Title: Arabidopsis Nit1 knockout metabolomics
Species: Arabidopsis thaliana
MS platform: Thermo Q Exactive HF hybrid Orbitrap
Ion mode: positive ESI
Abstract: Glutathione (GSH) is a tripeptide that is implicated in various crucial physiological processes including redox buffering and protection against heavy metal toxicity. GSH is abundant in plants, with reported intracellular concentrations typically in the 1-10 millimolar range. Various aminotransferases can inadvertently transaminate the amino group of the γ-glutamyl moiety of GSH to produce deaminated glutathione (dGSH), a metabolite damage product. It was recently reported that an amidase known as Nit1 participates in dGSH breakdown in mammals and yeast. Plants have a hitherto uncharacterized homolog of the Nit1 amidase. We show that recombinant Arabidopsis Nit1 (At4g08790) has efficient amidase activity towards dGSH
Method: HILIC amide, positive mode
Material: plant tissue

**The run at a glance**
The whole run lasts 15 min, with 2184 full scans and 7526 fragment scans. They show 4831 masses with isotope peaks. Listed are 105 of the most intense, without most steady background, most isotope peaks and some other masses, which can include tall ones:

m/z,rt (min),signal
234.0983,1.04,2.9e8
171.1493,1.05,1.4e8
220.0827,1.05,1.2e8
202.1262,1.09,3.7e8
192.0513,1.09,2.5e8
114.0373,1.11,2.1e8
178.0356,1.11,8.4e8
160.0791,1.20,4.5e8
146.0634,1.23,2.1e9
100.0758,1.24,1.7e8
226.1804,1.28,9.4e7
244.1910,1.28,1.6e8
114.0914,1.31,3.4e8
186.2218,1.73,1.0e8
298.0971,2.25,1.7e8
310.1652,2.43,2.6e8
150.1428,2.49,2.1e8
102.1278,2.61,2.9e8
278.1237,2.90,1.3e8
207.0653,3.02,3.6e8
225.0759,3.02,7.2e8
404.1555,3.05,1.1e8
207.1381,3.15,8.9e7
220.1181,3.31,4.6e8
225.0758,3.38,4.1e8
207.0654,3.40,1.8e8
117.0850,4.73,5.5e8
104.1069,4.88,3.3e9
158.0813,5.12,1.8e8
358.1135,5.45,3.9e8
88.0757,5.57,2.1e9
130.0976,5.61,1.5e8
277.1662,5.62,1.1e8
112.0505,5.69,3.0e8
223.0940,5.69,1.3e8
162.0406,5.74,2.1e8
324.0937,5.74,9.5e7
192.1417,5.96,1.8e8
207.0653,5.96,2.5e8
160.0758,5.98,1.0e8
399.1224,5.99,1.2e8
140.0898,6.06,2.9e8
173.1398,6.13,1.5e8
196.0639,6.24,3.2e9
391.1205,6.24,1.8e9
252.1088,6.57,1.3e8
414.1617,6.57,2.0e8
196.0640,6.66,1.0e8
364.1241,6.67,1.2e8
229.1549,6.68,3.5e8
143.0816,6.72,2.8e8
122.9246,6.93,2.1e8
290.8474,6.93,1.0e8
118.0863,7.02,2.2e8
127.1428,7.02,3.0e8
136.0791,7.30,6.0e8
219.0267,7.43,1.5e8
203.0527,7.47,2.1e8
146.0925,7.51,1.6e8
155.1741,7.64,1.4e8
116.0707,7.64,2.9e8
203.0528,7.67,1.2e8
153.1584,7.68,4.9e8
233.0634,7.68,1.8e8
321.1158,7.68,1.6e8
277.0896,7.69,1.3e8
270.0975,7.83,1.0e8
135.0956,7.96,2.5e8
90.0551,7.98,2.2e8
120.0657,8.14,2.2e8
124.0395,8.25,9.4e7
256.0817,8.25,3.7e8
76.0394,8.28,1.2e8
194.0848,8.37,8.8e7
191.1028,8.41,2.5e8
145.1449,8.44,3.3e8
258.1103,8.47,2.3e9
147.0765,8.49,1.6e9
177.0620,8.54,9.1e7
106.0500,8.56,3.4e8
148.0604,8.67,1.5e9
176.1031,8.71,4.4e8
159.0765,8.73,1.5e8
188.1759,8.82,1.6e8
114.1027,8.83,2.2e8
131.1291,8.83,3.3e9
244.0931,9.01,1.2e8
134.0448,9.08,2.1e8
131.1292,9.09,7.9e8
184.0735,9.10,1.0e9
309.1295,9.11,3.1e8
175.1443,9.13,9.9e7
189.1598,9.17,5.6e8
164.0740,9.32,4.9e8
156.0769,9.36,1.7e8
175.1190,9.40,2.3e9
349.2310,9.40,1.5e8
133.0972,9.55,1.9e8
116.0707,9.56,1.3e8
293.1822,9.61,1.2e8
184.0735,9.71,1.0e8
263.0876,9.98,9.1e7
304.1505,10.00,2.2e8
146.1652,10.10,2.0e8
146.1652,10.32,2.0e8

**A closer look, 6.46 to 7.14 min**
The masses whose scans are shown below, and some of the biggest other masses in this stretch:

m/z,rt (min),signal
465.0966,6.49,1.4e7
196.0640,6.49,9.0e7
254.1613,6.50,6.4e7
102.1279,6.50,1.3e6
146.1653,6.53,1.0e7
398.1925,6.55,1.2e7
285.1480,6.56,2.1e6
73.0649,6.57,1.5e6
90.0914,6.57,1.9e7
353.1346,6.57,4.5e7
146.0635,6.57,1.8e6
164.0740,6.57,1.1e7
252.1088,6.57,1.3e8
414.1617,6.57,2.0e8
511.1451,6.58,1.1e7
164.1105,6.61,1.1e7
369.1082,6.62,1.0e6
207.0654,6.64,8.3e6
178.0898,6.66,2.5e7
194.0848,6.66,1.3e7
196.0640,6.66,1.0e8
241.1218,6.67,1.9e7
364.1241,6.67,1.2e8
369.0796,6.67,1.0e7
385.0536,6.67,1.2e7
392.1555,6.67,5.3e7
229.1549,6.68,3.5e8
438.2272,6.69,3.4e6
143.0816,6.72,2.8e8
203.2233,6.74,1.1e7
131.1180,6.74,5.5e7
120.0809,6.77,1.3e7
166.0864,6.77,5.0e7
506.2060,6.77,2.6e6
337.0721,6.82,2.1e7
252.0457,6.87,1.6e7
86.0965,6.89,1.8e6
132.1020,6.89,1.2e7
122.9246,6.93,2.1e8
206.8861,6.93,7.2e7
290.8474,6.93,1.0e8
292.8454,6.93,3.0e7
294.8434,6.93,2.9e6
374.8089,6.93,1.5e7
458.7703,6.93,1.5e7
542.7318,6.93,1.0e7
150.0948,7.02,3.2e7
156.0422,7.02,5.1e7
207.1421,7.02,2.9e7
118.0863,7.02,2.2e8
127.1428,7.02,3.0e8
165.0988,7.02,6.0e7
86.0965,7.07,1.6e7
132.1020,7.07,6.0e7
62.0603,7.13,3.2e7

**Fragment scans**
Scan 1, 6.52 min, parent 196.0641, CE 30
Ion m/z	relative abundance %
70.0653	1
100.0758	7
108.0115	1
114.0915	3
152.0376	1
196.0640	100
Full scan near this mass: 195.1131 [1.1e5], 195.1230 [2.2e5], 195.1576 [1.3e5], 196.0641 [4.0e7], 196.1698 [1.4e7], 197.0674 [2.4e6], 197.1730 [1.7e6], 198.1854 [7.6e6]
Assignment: Neutral formula C6H13NO4S ([M+H]+); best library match MES, SMILES O=S(=O)(O)CCN1CCOCC1. Belongs to Oxazinanes.
Assigned peaks:
- 70.0653: C4H8N+ (loss of C2H6O4S)
- 100.0758: C5H10NO+ methylene-morpholinium
- 108.0115: C2H6NO2S+ (loss of C4H8O2)
- 114.0915: C6H12NO+ (*CCN1CCOCC1)
- 152.0376: C4H10NO3S+ (loss of C2H4O)
- 196.0640: C6H14NO4S+ precursor

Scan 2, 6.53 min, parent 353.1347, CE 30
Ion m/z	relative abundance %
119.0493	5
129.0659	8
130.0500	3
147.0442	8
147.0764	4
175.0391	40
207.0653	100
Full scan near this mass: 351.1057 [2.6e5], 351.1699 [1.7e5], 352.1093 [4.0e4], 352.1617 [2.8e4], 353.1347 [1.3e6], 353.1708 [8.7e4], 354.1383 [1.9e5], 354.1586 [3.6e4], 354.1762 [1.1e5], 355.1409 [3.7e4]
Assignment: C16H21N2O7+; most likely C16H20N2O7 as [M+H]+. No structure assigned. Confidence 1.00. Likely class: Carboxylic acids and derivatives.
Assigned peaks:
- 119.0493: C8H7O+
- 129.0659: C5H9N2O2+
- 147.0442: C9H7O2+
- 175.0391: C10H7O3+ (loss of C6H14N2O4)
- 207.0653: C11H11O4+ (loss of C5H10N2O3)
Possible structures for C16H20N2O7 [M+H]+ (probability):
- COc1cc(C=CC(=O)NC(CCC(N)=O)C(=O)O)cc(OC)c1O (in silico): 22%
- not listed: 78%

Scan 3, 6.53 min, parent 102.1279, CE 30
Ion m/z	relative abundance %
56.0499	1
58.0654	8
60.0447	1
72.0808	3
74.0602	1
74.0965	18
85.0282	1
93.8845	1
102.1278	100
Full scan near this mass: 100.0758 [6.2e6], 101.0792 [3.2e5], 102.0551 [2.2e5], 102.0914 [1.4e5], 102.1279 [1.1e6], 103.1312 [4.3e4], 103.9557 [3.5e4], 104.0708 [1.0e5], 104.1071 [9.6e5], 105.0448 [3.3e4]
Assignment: C6H16N+; most likely C6H15N as [M+H]+. No structure assigned. Confidence 0.92. Likely class: Organonitrogen compounds.
Assigned peaks:
- 58.0654: C3H8N+ (loss of C3H8)
- 72.0808: C4H10N+ (loss of C2H6)
- 74.0965: C4H12N+ (loss of C2H4)
- 102.1278: C6H16N+ precursor
Possible structures for C6H15N [M+H]+ (probability):
- Triethylamine, CCN(CC)CC: 45%
- not listed: 55%

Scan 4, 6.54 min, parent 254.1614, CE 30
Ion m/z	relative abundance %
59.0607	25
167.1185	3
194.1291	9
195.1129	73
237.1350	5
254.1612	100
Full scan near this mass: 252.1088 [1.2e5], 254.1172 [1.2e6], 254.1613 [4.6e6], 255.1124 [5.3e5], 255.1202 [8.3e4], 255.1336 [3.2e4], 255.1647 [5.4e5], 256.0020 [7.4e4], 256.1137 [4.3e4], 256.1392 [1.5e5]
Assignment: Composition C11H20N5O2+; not identified further. Confidence 0.99.
Assigned peaks:
- 59.0607: C2H7N2+ (loss of C9H13N3O2)
- 194.1291: C10H16N3O+ (loss of CH4N2O)
- 195.1129: C10H15N2O2+ (loss of CH5N3)
- 237.1350: C11H17N4O2+ (loss of NH3)
- 254.1612: C11H20N5O2+ precursor

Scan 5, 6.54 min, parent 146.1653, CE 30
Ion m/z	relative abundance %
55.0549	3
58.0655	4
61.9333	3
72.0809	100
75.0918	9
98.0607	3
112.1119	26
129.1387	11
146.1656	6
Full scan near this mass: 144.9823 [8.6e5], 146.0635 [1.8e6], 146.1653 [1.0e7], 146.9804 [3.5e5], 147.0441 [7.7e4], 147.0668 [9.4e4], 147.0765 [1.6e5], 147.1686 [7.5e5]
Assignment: [M+H]+ of spermidine (C7H19N3); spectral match. NCCCCNCCCN. Class: Organic nitrogen compounds / Organonitrogen compounds.
Assigned peaks:
- 58.0655: C3H8N+ (loss of C4H12N2)
- 72.0809: C4H10N+ (*CCCCN)
- 75.0918: C3H11N2+ (loss of C4H9N)
- 129.1387: C7H17N2+ (loss of NH3)
- 146.1656: C7H20N3+ precursor

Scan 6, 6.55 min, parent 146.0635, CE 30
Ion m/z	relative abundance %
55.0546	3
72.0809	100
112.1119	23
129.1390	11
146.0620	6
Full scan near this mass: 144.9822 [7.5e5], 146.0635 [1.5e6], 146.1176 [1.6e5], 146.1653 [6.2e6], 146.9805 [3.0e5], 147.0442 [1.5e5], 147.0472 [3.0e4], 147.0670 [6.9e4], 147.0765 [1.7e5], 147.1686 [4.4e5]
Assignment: C6H12NOS+; most likely C6H11NOS as [M+H]+. No structure assigned. Confidence 0.91.
Assigned peaks:
- 72.0809: C4H10N+ (loss of C2H2OS)
- 146.0620: C6H12NOS+ precursor
Possible structures for C6H11NOS [M+H]+ (probability):
- 2-propan-2-yl-1,3-thiazolidin-4-one, CC(C)C1NC(=O)CS1: 7%
- 6,6-dimethylthiomorpholin-3-one, CC1(C)CNC(=O)CS1: 5%
- 2-propyl-1,3-thiazolidin-4-one, CCCC1NC(=O)CS1: 4%
- not listed: 84%

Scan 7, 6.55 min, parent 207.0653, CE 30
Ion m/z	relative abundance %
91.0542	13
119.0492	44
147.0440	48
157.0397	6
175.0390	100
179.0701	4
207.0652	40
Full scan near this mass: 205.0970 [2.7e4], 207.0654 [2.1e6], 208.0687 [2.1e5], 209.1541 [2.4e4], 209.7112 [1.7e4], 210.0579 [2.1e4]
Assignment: Composition C11H11O4+; not identified further. Confidence 1.00. Likely class: Cinnamic acids and derivatives.
Assigned peaks:
- 91.0542: C7H7+ (loss of C4H4O4)
- 119.0492: C8H7O+ (loss of C3H4O3)
- 147.0440: C9H7O2+ (loss of C2H4O2)
- 175.0390: C10H7O3+ (loss of CH4O)
- 179.0701: C10H11O3+ (loss of CO)
- 207.0652: C11H11O4+ precursor

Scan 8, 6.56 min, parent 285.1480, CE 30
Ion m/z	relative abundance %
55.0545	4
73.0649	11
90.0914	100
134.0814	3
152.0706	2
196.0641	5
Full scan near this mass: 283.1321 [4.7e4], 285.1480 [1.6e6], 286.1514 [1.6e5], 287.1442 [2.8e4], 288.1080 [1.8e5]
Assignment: Ranked ion formulas (unconfirmed): C10H25N2O5S+ 0.90. If right, neutral C10H24N2O5S, [M+H]+. Under C10H25N2O5S+: assigned ions: 196.0641 C6H14NO4S+, 90.0914 C4H12NO+, 73.0649 C4H9O+.

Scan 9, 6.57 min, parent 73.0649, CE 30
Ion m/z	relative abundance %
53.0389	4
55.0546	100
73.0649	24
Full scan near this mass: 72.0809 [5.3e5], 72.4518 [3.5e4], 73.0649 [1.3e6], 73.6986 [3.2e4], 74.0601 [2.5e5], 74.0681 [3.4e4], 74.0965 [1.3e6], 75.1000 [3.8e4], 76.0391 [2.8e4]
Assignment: C4H9O+; most likely C4H8O as [M+H]+. No structure assigned. Confidence 0.95. Likely class: Organooxygen compounds.
Assigned peaks:
- 55.0546: C4H7+ (loss of H2O)
- 73.0649: C4H9O+ precursor
Possible structures for C4H8O [M+H]+ (probability):
- Butanone, CCC(C)=O: 29%
- 2-methylpropanal, CC(C)C=O: 11%
- not listed: 60%

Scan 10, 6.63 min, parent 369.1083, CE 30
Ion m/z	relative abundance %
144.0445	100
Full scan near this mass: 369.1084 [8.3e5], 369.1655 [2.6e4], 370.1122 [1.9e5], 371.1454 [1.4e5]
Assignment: Best ion formula, uncertain: C19H17N2O6+. Confidence 0.60.
Assigned peaks:
- 144.0445: C9H6NO+

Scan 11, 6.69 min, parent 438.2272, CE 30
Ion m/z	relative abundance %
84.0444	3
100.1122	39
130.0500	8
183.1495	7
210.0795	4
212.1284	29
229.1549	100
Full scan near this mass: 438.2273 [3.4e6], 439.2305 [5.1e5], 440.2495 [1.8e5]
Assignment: By mass alone: 130.0500 C5H8NO3+, 100.1122 C6H14N+. Ranked ion formulas (unconfirmed): C18H36N3O7S+ 0.18.

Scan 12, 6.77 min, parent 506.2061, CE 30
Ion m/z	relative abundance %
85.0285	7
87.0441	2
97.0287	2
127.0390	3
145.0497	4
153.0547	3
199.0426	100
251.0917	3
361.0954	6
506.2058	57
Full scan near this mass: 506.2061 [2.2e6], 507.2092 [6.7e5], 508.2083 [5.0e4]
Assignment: Ranked ion formulas (unconfirmed): C22H36NO10S+ 0.62. Under C22H36NO10S+: fragment formulas: 361.0954 C15H21O8S+, 199.0426 C9H11O3S+, 85.0285 C4H5O2+.

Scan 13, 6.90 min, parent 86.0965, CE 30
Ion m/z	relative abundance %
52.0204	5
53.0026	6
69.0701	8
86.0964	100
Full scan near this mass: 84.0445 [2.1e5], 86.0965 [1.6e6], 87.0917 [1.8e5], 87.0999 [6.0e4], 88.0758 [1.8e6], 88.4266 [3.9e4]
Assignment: Composition C5H12N+; not identified further.

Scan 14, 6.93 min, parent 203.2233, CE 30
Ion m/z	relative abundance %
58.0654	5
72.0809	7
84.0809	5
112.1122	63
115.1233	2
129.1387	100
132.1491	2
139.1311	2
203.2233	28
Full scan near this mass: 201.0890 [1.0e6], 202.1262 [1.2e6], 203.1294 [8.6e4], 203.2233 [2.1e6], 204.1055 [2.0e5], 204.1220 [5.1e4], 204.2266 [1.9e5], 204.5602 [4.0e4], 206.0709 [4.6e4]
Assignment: C10H27N4+; most likely C10H26N4 as [M+H]+. No structure assigned. Confidence 0.99. Likely class: Organonitrogen compounds.
Assigned peaks:
- 58.0654: C3H8N+ (loss of C7H19N3)
- 72.0809: C4H10N+ (loss of C6H17N3)
- 84.0809: C5H10N+
- 129.1387: C7H17N2+ (loss of C3H10N2)
- 203.2233: C10H27N4+ precursor

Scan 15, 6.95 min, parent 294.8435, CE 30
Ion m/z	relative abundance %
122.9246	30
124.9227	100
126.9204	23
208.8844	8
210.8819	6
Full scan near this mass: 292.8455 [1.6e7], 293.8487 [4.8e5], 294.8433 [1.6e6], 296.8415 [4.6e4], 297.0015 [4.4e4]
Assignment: Likely inorganic or metal-containing ion. Confidence 0.80.

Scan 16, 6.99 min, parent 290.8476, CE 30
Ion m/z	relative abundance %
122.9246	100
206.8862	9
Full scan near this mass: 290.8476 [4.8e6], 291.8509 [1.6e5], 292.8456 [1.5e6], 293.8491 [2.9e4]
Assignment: Likely inorganic or metal-containing ion. This scan alone may not settle the call. Confidence 0.78.

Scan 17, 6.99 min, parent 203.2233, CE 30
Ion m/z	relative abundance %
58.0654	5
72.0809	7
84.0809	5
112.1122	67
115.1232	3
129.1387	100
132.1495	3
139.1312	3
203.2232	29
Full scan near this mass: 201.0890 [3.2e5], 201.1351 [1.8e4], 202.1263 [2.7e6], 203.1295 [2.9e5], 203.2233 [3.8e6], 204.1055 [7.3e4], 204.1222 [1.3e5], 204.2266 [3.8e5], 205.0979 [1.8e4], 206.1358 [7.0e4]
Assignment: C10H27N4+; most likely C10H26N4 as [M+H]+. No structure assigned. Confidence 0.99. Likely class: Organonitrogen compounds.
Assigned peaks:
- 58.0654: C3H8N+ (loss of C7H19N3)
- 72.0809: C4H10N+ (loss of C6H17N3)
- 84.0809: C5H10N+
- 129.1387: C7H17N2+ (loss of C3H10N2)
- 203.2232: C10H27N4+ precursor

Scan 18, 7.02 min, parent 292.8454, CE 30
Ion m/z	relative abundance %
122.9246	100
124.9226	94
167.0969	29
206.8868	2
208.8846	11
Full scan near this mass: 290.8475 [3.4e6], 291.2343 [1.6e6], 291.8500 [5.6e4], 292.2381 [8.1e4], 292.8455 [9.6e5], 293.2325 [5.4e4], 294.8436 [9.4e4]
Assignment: Likely inorganic or metal-containing ion. Confidence 0.80.

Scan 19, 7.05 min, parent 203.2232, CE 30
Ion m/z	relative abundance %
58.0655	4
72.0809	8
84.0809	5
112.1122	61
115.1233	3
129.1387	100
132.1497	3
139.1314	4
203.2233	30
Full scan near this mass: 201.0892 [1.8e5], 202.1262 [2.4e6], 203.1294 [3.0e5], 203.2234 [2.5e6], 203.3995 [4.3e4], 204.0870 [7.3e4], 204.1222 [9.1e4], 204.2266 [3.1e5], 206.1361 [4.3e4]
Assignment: C10H27N4+; most likely C10H26N4 as [M+H]+. No structure assigned. Confidence 0.99. Likely class: Organonitrogen compounds.
Assigned peaks:
- 72.0809: C4H10N+ (loss of C6H17N3)
- 84.0809: C5H10N+
- 129.1387: C7H17N2+ (loss of C3H10N2)
- 203.2233: C10H27N4+ precursor

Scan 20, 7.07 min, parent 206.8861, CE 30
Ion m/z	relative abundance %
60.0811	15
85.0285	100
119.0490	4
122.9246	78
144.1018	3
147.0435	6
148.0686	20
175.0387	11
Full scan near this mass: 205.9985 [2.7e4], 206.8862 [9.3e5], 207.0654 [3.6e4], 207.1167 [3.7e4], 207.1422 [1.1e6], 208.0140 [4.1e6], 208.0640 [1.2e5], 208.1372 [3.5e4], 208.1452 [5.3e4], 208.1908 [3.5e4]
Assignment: Likely inorganic or metal-containing ion. This scan alone may not settle the call. Confidence 0.78. The spectrum may be mixed.

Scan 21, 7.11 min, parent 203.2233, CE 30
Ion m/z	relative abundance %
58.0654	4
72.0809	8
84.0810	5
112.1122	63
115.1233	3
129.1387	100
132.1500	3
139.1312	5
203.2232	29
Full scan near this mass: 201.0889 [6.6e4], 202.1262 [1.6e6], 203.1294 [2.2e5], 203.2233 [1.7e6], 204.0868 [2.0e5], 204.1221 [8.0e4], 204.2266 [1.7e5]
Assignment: C10H27N4+; most likely C10H26N4 as [M+H]+. No structure assigned. Confidence 0.99. Likely class: Organonitrogen compounds.
Assigned peaks:
- 72.0809: C4H10N+ (loss of C6H17N3)
- 84.0810: C5H10N+
- 129.1387: C7H17N2+ (loss of C3H10N2)
- 203.2232: C10H27N4+ precursor

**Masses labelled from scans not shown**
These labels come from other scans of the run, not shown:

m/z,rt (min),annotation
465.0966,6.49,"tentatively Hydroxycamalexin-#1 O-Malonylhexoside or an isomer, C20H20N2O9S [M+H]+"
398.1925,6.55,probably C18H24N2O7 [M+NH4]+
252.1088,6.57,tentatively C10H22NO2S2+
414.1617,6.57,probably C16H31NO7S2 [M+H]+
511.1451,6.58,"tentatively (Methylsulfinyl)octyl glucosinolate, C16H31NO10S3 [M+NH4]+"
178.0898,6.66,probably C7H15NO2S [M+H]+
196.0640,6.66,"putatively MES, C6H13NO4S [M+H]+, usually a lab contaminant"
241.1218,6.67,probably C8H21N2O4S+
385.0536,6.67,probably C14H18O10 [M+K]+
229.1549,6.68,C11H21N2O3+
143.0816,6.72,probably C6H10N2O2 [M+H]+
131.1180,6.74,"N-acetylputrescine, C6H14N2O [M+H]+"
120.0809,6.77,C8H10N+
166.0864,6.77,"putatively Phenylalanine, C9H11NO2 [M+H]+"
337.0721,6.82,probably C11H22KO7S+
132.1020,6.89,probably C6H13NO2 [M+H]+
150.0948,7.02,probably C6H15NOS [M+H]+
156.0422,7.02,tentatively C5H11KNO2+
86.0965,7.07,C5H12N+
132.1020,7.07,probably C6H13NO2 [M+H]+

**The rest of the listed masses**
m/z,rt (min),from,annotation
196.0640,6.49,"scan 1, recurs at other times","putatively MES, C6H13NO4S [M+H]+, usually a lab contaminant (perhaps background, or a peak's tail)"
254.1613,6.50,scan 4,C11H20N5O2+
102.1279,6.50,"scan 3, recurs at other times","probably C6H15N [M+H]+ (perhaps background, or a peak's tail)"
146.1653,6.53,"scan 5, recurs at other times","putatively spermidine, C7H19N3 [M+H]+ (perhaps background, or a peak's tail)"
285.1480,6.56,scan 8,unlabelled
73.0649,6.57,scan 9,probably C4H8O [M+H]+
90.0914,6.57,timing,probably [M+NH4]+ of the molecule that gives 73.0649 (C4H8O)
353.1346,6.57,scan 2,probably C16H20N2O7 [M+H]+
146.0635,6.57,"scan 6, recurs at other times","probably C6H11NOS [M+H]+ (perhaps background, or a peak's tail)"
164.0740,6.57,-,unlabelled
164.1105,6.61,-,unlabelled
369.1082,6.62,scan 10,tentatively C19H17N2O6+
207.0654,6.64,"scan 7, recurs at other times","C11H11O4+ (perhaps background, or a peak's tail)"
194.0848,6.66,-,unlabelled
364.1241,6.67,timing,probably [M+NH4]+ of the molecule that gives 385.0536 (C14H18O10)
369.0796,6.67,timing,probably [M+Na]+ of the molecule that gives 385.0536 (C14H18O10)
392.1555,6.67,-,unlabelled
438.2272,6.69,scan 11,unlabelled
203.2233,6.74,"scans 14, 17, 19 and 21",probably C10H26N4 [M+H]+
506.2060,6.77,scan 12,unlabelled
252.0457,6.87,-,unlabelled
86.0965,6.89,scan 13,probably C5H12N+
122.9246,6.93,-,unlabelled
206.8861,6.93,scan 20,probably an inorganic or metal-containing ion
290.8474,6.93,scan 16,probably an inorganic or metal-containing ion
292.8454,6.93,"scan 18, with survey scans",probably an isotope peak of 290.8474
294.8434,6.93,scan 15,probably an inorganic or metal-containing ion
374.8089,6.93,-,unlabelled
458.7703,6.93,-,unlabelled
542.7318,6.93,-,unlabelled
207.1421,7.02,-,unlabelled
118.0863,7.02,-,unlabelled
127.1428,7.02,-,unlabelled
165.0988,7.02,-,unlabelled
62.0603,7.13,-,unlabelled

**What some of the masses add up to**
- At 6.57 min, 2 masses probably come from one molecule, C4H8O: 73.0649 [M+H]+ and 90.0914 [M+NH4]+.
- At 6.67 min, 3 masses probably come from one molecule, C14H18O10: 385.0536 [M+K]+, 369.0796 [M+Na]+ and 364.1241 [M+NH4]+.